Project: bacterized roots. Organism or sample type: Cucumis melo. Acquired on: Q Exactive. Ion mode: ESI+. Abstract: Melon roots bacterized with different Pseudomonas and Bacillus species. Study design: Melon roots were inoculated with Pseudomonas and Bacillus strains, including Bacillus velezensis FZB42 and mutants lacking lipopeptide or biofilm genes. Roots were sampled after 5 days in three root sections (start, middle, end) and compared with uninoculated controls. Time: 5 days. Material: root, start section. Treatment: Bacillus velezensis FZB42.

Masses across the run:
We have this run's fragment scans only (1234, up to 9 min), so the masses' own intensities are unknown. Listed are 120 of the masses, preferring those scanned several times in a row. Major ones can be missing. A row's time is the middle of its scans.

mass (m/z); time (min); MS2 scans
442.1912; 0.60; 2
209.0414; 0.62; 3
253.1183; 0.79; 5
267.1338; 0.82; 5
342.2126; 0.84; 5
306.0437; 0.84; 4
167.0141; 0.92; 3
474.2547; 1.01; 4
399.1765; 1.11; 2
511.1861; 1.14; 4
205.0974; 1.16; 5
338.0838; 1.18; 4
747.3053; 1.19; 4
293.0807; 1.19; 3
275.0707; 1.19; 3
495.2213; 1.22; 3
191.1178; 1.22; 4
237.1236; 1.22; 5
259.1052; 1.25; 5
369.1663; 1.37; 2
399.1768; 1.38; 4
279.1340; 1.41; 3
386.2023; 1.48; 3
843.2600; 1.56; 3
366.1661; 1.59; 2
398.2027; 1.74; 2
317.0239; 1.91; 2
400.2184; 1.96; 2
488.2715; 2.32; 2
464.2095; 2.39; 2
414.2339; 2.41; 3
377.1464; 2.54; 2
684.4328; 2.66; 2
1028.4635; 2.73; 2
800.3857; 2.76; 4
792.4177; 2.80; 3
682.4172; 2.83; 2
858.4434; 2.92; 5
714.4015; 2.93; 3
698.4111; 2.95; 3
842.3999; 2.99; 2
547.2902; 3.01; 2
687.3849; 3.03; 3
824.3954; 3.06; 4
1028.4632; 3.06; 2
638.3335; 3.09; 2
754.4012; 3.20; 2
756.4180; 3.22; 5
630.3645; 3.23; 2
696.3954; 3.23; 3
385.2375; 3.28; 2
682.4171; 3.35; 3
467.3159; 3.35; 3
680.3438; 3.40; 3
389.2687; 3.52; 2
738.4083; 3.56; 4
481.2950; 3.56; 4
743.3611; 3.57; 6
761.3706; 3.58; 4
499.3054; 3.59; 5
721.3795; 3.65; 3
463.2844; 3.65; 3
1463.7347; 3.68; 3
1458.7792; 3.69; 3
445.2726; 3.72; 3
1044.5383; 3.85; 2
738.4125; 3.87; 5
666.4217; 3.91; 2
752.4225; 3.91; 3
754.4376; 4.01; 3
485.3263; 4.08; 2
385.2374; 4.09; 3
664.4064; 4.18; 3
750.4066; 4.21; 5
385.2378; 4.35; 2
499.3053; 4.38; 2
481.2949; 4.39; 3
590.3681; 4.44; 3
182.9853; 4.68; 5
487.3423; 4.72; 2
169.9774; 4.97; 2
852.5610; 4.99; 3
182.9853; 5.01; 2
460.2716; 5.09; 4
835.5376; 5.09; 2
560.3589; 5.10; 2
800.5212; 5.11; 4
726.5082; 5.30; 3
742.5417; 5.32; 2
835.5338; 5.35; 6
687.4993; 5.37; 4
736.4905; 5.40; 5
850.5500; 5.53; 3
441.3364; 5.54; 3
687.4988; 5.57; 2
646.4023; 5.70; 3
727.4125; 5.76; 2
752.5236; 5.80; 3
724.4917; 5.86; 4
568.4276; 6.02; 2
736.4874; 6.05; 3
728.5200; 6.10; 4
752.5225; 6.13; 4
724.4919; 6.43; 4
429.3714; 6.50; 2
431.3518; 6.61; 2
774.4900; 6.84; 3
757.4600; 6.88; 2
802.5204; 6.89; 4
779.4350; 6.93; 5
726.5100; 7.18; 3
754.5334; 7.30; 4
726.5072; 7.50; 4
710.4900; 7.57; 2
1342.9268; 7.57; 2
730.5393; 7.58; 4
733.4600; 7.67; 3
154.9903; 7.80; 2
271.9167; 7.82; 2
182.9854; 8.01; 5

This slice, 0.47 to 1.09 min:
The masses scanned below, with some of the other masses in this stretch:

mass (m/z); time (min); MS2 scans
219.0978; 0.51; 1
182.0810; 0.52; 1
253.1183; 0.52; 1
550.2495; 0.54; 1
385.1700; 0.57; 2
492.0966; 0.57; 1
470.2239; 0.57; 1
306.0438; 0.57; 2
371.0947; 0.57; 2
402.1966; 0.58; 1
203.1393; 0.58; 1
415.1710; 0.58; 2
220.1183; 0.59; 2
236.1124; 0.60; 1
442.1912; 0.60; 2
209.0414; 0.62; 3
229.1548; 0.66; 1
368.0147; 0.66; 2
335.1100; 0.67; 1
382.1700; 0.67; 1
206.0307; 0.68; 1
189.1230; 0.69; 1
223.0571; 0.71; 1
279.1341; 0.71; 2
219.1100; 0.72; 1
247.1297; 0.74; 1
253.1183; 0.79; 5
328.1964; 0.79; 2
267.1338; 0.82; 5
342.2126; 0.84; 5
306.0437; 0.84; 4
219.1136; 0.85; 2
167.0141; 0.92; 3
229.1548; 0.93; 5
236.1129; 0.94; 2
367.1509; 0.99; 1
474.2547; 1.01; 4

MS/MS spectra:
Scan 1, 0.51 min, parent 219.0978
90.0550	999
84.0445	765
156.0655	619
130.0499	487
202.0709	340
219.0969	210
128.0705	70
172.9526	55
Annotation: C8H14N2O5, seen as [M+H]+. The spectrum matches Gamma-Glutamylalanine, CC(NC(=O)CCC(N)C(=O)O)C(=O)O (MSI level 2). Class: Organic acids and derivatives / Carboxylic acids and derivatives.
Fragment ions:
  219.0969 C8H15N2O5+ precursor
  202.0709 C8H12NO5+ loss of NH3
  156.0655 C7H10NO3+ loss of CH5NO2
  130.0499 C5H8NO3+ loss of C3H7NO2
  128.0705 C6H10NO2+ loss of C2H5NO3
  90.0550 C3H8NO2+ loss of C5H7NO3
  84.0445 C4H6NO+ loss of C4H9NO4

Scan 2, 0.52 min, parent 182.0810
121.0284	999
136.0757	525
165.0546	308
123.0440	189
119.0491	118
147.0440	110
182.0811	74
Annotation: Likely formula C9H11NO3 ([M+H]+, ion C9H12NO3+).
Structure candidates for C9H11NO3 [M+H]+, most likely first:
  0.20 2-aminoethyl 2-hydroxybenzoate, NCCOC(=O)c1ccccc1O
  0.07 NCCOC(=O)c1ccc(O)cc1 (in silico)
  0.73 not listed
Fragment ions:
  182.0811 C9H12NO3+ precursor
  165.0546 C9H9O3+ loss of NH3
  147.0440 C9H7O2+ loss of H2O + NH3
  136.0757 C8H10NO+ loss of CH2O2
  123.0440 C7H7O2+ loss of C2H5NO
  121.0284 C7H5O2+ loss of C2H7NO
  119.0491 C8H7O+ loss of CH5NO2

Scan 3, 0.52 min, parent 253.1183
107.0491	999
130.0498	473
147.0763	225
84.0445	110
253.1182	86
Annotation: Likely formula C12H16N2O4 ([M+H]+, ion C12H17N2O4+). Likely class: Carboxylic acids and derivatives.
Structure candidates for C12H16N2O4 [M+H]+, most likely first:
  0.42 NC(CCC(=O)NCc1ccc(O)cc1)C(=O)O
  0.07 NC(CCC(=O)NCc1ccccc1O)C(=O)O
  0.51 not listed
Fragment ions:
  253.1182 C12H17N2O4+ precursor
  147.0763 C5H11N2O3+ loss of C7H6O
  130.0498 C5H8NO3+ loss of C7H9NO
  107.0491 C7H7O+ loss of C5H10N2O3
  84.0445 C4H6NO+ loss of C8H11NO3

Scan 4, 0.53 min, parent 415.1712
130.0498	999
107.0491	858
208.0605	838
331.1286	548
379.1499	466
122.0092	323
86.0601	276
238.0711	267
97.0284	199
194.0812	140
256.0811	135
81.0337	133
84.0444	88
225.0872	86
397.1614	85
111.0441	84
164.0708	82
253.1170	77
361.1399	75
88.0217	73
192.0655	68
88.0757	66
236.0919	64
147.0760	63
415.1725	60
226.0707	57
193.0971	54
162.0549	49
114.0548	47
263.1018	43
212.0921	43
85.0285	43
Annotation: Likely formula C18H26N2O9 ([M+H]+, ion C18H27N2O9+). Likely class: Carboxylic acids and derivatives.
Fragment ions:
  415.1725 C18H27N2O9+ precursor
  397.1614 C18H25N2O8+ loss of H2O
  379.1499 C18H23N2O7+ loss of 2 H2O
  361.1399 C18H21N2O6+ loss of 3 H2O
  331.1286 C17H19N2O5+
  263.1018 C13H15N2O4+ loss of C5H12O5
  256.0811 C11H14NO6+ loss of C7H13NO3
  238.0711 C11H12NO5+ loss of C7H15NO4
  236.0919 C12H14NO4+ loss of C6H13NO5
  226.0707 C10H12NO5+ loss of C8H15NO4
  225.0872 C10H13N2O4+ loss of C8H14O5
  212.0921 C10H14NO4+
  208.0605 C10H10NO4+
  194.0812 C10H12NO3+
  193.0971 C10H13N2O2+
  192.0655 C10H10NO3+
  164.0708 C9H10NO2+
  162.0549 C9H8NO2+
  147.0760 C5H11N2O3+
  130.0498 C5H8NO3+
  122.0092 C2H4NO5+
  114.0548 C5H8NO2+
  111.0441 C6H7O2+
  107.0491 C7H7O+
  97.0284 C5H5O2+
  88.0757 C4H10NO+
  86.0601 C4H8NO+
  85.0285 C4H5O2+
  84.0444 C4H6NO+
  81.0337 C5H5O+

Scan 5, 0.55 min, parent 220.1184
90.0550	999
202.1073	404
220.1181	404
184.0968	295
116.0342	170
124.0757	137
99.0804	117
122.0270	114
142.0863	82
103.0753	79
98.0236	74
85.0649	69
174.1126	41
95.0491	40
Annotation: Level 2: pantothenic acid | C9H17NO5 | [M+H]+ | CC(C)(CO)C(O)C(=O)NCCC(=O)O.
Fragment ions:
  220.1181 C9H18NO5+ precursor
  202.1073 C9H16NO4+ loss of H2O
  184.0968 C9H14NO3+ loss of 2 H2O
  174.1126 C8H16NO3+ loss of CH2O2
  142.0863 C7H12NO2+ loss of C2H6O3
  124.0757 C7H10NO+
  116.0342 C4H6NO3+ loss of C5H12O2
  103.0753 C5H11O2+ loss of C4H7NO3
  98.0236 C4H4NO2+
  95.0491 C6H7O+
  90.0550 C3H8NO2+ loss of C6H10O3
  85.0649 C5H9O+ loss of C4H9NO4

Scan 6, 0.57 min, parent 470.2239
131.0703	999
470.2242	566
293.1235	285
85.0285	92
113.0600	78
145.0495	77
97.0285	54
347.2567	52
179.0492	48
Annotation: Likely formula C19H32O12 ([M+NH4]+, ion C19H36NO12+).
Fragment ions:
  470.2242 C19H36NO12+ precursor
  293.1235 C12H21O8+ loss of C7H15NO4
  179.0492 C13H7O+
  145.0495 C6H9O4+
  131.0703 C6H11O3+
  113.0600 C6H9O2+
  97.0285 C5H5O2+
  85.0285 C4H5O2+

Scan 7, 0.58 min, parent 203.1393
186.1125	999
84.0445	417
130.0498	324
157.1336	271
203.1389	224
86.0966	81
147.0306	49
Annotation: Likely formula C9H18N2O3 ([M+H]+, ion C9H19N2O3+). Likely class: Carboxylic acids and derivatives.
Fragment ions:
  203.1389 C9H19N2O3+ precursor
  186.1125 C9H16NO3+ loss of NH3
  157.1336 C8H17N2O+ loss of CH2O2
  130.0498 C5H8NO3+ loss of C4H11N
  86.0966 C5H12N+ loss of C4H7NO3
  84.0445 C4H6NO+ loss of C5H13NO2

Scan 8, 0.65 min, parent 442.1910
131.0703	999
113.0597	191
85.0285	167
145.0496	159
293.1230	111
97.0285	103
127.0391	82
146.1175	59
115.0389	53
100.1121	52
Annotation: Likely formula C17H28O12 ([M+NH4]+, ion C17H32NO12+).
Fragment ions:
  293.1230 C12H21O8+ loss of C5H11NO4
  145.0496 C6H9O4+
  131.0703 C6H11O3+
  127.0391 C6H7O3+
  115.0389 C5H7O3+
  113.0597 C6H9O2+
  97.0285 C5H5O2+
  85.0285 C4H5O2+

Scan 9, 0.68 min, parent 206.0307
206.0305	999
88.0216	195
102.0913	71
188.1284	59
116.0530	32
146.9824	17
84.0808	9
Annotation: Composition C7H12NO2S2+; not identified further. This ion alone may not settle the call.
Fragment ions:
  206.0305 C7H12NO2S2+ precursor
  116.0530 C5H10NS+ loss of C2H2O2S
  102.0913 C5H12NO+ loss of C2OS2
  88.0216 C3H6NS+ loss of C4H6O2S
  84.0808 C5H10N+ loss of C2H2O2S2

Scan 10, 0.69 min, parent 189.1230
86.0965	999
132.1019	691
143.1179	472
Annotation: Likely formula C8H16N2O3 ([M+H]+, ion C8H17N2O3+). Likely class: Carboxylic acids and derivatives.
Structure candidates for C8H16N2O3 [M+H]+, most likely first:
  0.16 Gly-Ile, CCC(C)C(NC(=O)CN)C(=O)O
  0.12 Gly-Leu, CC(C)CC(NC(=O)CN)C(=O)O
  0.72 not listed
Fragment ions:
  143.1179 C7H15N2O+ loss of CH2O2
  132.1019 C6H14NO2+ loss of C2H3NO
  86.0965 C5H12N+ loss of C3H5NO3

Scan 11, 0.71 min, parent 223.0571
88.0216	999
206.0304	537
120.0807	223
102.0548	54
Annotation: Tentatively 2-amino-4-(dimethylcarbamothioylsulfanyl)butanoic acid, CN(C)C(=S)SCCC(N)C(=O)O (C7H14N2O2S2, [M+H]+). Likely class: Carboxylic acids and derivatives.
Structure candidates for C7H14N2O2S2 [M+H]+, most likely first:
  0.54 2-amino-4-(dimethylcarbamothioylsulfanyl)butanoic acid, CN(C)C(=S)SCCC(N)C(=O)O
  0.46 not listed
Fragment ions:
  206.0304 C7H12NO2S2+ loss of NH3
  102.0548 C4H8NO2+ loss of C3H7NS2
  88.0216 C3H6NS+ loss of C4H9NO2S

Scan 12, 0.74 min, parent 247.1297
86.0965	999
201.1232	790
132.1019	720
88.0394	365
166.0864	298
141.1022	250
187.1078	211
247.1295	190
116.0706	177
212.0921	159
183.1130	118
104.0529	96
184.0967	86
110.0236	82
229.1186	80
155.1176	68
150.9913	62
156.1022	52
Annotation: C10H18N2O5, [M+H]+: aspartylleucine or an isomer (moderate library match). CC(C)CC(NC(=O)C(N)CC(=O)O)C(=O)O.
Fragment ions:
  247.1295 C10H19N2O5+ precursor
  229.1186 C10H17N2O4+ loss of H2O
  212.0921 C10H14NO4+ loss of H2O + NH3
  201.1232 C9H17N2O3+ loss of CH2O2
  187.1078 C8H15N2O3+ loss of C2H4O2
  184.0967 C9H14NO3+ loss of CH5NO2
  183.1130 C9H15N2O2+ loss of CH2O2 + H2O
  166.0864 C9H12NO2+
  156.1022 C8H14NO2+ loss of C2H5NO3
  155.1176 C8H15N2O+ loss of C2H4O4
  141.1022 C7H13N2O+ loss of C3H6O4
  132.1019 C6H14NO2+ loss of C4H5NO3
  116.0706 C5H10NO2+ loss of C5H9NO3
  110.0236 C5H4NO2+
  88.0394 C3H6NO2+ loss of C7H13NO3
  86.0965 C5H12N+ loss of C5H7NO5

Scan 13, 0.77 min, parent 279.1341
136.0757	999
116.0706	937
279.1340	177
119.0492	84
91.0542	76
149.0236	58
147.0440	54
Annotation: Level 2: tyrosyl-proline | C14H18N2O4 | [M+H]+ | NC(Cc1ccc(O)cc1)C(=O)N1CCCC1C(=O)O. Belongs to Organic acids and derivatives > Carboxylic acids and derivatives.
Fragment ions:
  279.1340 C14H19N2O4+ precursor
  147.0440 C9H7O2+ loss of C5H12N2O2
  136.0757 C8H10NO+ tyrosine immonium
  119.0492 C8H7O+ loss of C6H12N2O3
  116.0706 C5H10NO2+ loss of C9H9NO2
  91.0542 C7H7+ benzyl/tropylium

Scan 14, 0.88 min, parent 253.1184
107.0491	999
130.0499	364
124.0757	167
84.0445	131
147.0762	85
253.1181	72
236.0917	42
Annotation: Likely formula C12H16N2O4 ([M+H]+, ion C12H17N2O4+). Likely class: Carboxylic acids and derivatives.
Structure candidates for C12H16N2O4 [M+H]+, most likely first:
  0.42 NC(CCC(=O)NCc1ccc(O)cc1)C(=O)O
  0.07 NC(CCC(=O)NCc1ccccc1O)C(=O)O
  0.51 not listed
Fragment ions:
  253.1181 C12H17N2O4+ precursor
  236.0917 C12H14NO4+ loss of NH3
  147.0762 C5H11N2O3+ loss of C7H6O
  130.0499 C5H8NO3+ loss of C7H9NO
  124.0757 C7H10NO+ loss of C5H7NO3
  107.0491 C7H7O+ loss of C5H10N2O3
  84.0445 C4H6NO+ loss of C8H11NO3

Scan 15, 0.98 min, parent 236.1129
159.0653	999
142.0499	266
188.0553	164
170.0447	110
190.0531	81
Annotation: Composition C9H18NO6+; not identified further. Likely class: Glycerolipids.
Fragment ions:
  188.0553 C7H10NO5+
  170.0447 C7H8NO4+
  159.0653 C7H11O4+ loss of C2H7NO2

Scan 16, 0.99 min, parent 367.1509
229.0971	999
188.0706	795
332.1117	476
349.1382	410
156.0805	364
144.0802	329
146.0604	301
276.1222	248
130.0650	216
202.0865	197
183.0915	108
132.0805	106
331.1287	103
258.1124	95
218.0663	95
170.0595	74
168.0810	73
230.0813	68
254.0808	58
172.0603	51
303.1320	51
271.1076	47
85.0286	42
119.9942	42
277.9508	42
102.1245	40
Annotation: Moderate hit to 1-beta-D-Glucopyranosyl-L-tryptophan, NC(Cc1cn(C2OC(CO)C(O)C(O)C2O)c2ccccc12)C(=O)O; C17H22N2O7 as [M+H]+. The formula is firmer than the structure. Compound class: Nucleoside and nucleotide analogues.
Fragment ions:
  332.1117 C17H18NO6+ loss of H2O + NH3
  276.1222 C15H18NO4+ loss of C2H5NO3
  258.1124 C15H16NO3+ loss of C2H7NO4
  230.0813 C13H12NO3+ loss of C4H11NO4
  229.0971 C13H13N2O2+ loss of C4H10O5
  218.0663 C8H12NO6+ loss of C9H11NO
  202.0865 C12H12NO2+ loss of C5H11NO5
  188.0706 C11H10NO2+ loss of C6H13NO5
  183.0915 C12H11N2+ loss of C5H12O7
  172.0603 C7H10NO4+ loss of C10H13NO3
  170.0595 C11H8NO+ loss of C6H15NO6
  168.0810 C12H10N+ loss of C5H13NO7
  156.0805 C11H10N+
  146.0604 C9H8NO+
  144.0802 C10H10N+
  132.0805 C9H10N+
  130.0650 C9H8N+
  85.0286 C4H5O2+

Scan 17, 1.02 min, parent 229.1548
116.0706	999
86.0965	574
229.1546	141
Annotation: [M+H]+ of C11H20N2O3; a weak lead is H-Ile-Pro-OH, CCC(C)C(N)C(=O)N1CCCC1C(=O)O or something close to it. Likely class: Carboxylic acids and derivatives.
Structure candidates for C11H20N2O3 [M+H]+, most likely first:
  0.43 H-Ile-Pro-OH, CCC(C)C(N)C(=O)N1CCCC1C(=O)O
  0.24 Leucylproline, CC(C)CC(N)C(=O)N1CCCC1C(=O)O
  0.33 not listed
Fragment ions:
  229.1546 C11H21N2O3+ precursor
  116.0706 C5H10NO2+ loss of C6H11NO
  86.0965 C5H12N+ loss of C6H9NO3

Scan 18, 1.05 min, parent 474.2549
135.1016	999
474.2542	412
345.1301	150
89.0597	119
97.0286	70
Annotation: Ion formula probably C19H40NO12+.
Fragment ions:
  474.2542 C19H40NO12+ precursor
  135.1016 C6H15O3+
  97.0286 C5H5O2+
  89.0597 C4H9O2+

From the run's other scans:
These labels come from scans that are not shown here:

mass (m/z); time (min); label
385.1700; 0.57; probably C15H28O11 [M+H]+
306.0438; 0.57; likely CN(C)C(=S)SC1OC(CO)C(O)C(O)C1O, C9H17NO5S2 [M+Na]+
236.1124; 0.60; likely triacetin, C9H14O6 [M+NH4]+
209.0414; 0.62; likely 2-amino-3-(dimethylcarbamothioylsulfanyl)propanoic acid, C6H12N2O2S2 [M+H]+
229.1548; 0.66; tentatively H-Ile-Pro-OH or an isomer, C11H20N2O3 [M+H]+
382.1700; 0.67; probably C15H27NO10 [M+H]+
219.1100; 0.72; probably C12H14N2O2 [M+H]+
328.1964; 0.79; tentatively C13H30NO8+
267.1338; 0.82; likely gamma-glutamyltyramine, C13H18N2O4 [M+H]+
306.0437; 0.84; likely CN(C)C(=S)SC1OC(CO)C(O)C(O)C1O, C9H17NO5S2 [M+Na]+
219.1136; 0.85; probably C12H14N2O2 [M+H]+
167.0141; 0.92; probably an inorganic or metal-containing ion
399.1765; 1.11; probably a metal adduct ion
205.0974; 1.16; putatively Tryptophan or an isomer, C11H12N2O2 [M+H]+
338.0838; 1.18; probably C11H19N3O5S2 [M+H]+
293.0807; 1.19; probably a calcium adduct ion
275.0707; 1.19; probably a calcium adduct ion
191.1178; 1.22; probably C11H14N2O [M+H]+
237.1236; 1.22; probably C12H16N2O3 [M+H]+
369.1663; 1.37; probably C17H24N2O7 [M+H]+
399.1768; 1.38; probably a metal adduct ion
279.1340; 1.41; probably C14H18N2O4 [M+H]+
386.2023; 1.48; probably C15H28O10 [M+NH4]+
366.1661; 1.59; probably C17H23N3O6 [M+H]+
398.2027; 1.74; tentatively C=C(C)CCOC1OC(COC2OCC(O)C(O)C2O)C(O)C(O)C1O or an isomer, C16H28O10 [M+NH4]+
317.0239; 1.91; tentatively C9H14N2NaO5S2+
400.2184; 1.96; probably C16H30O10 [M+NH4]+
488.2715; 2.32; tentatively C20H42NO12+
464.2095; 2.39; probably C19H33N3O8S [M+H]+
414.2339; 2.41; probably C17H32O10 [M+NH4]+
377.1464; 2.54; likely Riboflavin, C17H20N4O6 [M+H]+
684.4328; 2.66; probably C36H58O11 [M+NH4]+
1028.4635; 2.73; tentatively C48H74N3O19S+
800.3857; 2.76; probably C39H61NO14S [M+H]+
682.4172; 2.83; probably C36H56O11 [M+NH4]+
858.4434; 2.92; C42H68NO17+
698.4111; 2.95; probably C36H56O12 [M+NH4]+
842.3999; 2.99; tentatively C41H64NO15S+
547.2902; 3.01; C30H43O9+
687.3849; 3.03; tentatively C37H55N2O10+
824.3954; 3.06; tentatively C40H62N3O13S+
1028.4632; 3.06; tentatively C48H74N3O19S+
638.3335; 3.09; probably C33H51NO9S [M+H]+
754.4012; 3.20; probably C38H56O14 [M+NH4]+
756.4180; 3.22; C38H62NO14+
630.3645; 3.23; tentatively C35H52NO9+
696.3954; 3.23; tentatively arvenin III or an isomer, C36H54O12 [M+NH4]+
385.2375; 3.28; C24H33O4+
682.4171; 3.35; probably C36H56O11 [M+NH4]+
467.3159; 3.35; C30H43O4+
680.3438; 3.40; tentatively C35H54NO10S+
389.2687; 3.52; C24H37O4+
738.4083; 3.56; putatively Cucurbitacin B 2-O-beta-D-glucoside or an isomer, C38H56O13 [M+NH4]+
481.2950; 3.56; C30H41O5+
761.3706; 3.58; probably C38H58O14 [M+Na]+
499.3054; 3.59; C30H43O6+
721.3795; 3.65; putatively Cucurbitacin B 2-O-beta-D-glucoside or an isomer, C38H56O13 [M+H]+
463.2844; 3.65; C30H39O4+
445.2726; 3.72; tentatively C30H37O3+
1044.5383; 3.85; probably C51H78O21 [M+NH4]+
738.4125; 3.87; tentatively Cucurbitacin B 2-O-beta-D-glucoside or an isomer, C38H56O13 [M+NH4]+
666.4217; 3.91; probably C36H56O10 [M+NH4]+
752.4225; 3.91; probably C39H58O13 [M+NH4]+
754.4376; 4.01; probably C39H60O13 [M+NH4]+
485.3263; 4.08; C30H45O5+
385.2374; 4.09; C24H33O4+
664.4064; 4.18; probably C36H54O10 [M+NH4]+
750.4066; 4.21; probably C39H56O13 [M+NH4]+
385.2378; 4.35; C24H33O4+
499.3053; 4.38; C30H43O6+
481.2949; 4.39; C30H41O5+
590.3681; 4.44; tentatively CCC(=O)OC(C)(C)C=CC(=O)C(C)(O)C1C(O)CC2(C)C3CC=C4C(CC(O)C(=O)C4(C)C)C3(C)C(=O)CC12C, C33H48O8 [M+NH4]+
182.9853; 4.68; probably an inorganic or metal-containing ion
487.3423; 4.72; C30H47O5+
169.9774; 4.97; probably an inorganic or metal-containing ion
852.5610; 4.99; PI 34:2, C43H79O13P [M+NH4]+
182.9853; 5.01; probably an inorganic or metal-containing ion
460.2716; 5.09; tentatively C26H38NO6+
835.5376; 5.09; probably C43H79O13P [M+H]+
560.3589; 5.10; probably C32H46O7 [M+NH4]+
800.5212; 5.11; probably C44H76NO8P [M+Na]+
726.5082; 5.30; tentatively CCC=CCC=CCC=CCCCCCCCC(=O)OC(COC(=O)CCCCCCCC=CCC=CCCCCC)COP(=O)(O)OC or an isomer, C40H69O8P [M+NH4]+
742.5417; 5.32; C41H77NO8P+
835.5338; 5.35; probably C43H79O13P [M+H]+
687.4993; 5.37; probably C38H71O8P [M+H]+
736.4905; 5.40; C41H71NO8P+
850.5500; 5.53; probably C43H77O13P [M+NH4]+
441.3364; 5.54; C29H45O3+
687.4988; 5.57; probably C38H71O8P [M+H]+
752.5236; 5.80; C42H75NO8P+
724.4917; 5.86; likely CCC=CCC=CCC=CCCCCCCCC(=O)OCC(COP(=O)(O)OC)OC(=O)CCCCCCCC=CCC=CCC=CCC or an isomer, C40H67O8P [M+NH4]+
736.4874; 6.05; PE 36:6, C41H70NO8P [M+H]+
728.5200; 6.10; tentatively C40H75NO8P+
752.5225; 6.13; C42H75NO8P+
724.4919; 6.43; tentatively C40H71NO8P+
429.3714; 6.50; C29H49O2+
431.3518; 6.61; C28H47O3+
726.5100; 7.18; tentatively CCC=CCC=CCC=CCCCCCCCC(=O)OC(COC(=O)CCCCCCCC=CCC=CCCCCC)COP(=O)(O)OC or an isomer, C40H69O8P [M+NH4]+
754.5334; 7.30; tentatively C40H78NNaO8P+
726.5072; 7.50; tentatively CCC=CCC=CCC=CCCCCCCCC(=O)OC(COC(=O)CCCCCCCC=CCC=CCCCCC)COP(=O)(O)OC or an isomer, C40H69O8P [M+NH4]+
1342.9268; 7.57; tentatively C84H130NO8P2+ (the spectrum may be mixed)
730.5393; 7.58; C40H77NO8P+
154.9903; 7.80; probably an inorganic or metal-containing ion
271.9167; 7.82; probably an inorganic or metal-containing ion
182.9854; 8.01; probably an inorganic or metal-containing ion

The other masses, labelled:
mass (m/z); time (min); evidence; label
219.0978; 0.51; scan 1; putatively Gamma-Glutamylalanine, C8H14N2O5 [M+H]+
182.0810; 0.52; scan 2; probably C9H11NO3 [M+H]+
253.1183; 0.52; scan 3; probably C12H16N2O4 [M+H]+
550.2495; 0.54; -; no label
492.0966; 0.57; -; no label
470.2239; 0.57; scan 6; probably C19H32O12 [M+NH4]+
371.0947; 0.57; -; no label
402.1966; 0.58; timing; probably [M+NH4]+ of the molecule that gives 385.1700 (C15H28O11)
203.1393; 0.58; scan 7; probably C9H18N2O3 [M+H]+
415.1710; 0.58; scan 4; probably C18H26N2O9 [M+H]+
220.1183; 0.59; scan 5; putatively pantothenic acid, C9H17NO5 [M+H]+
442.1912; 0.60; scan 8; probably C17H28O12 [M+NH4]+
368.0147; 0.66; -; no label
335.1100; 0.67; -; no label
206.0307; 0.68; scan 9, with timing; probably [M+H-NH3]+ of the molecule that gives 223.0571 (C7H14N2O2S2)
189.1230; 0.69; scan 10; probably C8H16N2O3 [M+H]+
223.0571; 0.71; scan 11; tentatively 2-amino-4-(dimethylcarbamothioylsulfanyl)butanoic acid, C7H14N2O2S2 [M+H]+
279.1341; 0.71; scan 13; putatively tyrosyl-proline, C14H18N2O4 [M+H]+
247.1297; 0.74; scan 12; tentatively aspartylleucine or an isomer, C10H18N2O5 [M+H]+
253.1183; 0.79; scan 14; probably C12H16N2O4 [M+H]+
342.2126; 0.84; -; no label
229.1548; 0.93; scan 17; tentatively H-Ile-Pro-OH or an isomer, C11H20N2O3 [M+H]+
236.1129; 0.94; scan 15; C9H18NO6+
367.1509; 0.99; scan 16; tentatively 1-beta-D-Glucopyranosyl-L-tryptophan or an isomer, C17H22N2O7 [M+H]+
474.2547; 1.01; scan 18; tentatively C19H40NO12+
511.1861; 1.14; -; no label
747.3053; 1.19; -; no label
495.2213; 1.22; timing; probably [2M+Na]+ of the molecule that gives 237.1236 (C12H16N2O3)
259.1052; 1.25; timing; probably [M+Na]+ of the molecule that gives 237.1236 (C12H16N2O3)
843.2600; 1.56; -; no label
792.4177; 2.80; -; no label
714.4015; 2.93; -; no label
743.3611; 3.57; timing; probably [M+Na]+ of the molecule that gives 721.3795 (putatively Cucurbitacin B 2-O-beta-D-glucoside or an isomer)
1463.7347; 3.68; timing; probably [2M+Na]+ of the molecule that gives 721.3795 (putatively Cucurbitacin B 2-O-beta-D-glucoside or an isomer)
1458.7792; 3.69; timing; probably [2M+NH4]+ of the molecule that gives 721.3795 (putatively Cucurbitacin B 2-O-beta-D-glucoside or an isomer)
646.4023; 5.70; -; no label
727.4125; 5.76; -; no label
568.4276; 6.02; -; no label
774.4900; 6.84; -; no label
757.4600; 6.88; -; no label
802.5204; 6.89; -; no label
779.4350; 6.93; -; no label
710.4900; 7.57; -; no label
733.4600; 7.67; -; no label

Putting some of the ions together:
- At 0.57 min, 2 masses probably come from one molecule, C15H28O11: 385.1700 [M+H]+ and 402.1966 [M+NH4]+.
- At 0.71 min, 2 masses probably come from one molecule, tentatively 2-amino-4-(dimethylcarbamothioylsulfanyl)butanoic acid (C7H14N2O2S2): 223.0571 [M+H]+ and 206.0307 [M+H-NH3]+.
- At 1.22 min, 3 masses probably come from one molecule, C12H16N2O3: 237.1236 [M+H]+, 259.1052 [M+Na]+ and 495.2213 [2M+Na]+.
- At 3.65 min, 4 masses probably come from one molecule, putatively Cucurbitacin B 2-O-beta-D-glucoside or an isomer (C38H56O13): 721.3795 [M+H]+, 743.3611 [M+Na]+, 1463.7347 [2M+Na]+ and 1458.7792 [2M+NH4]+.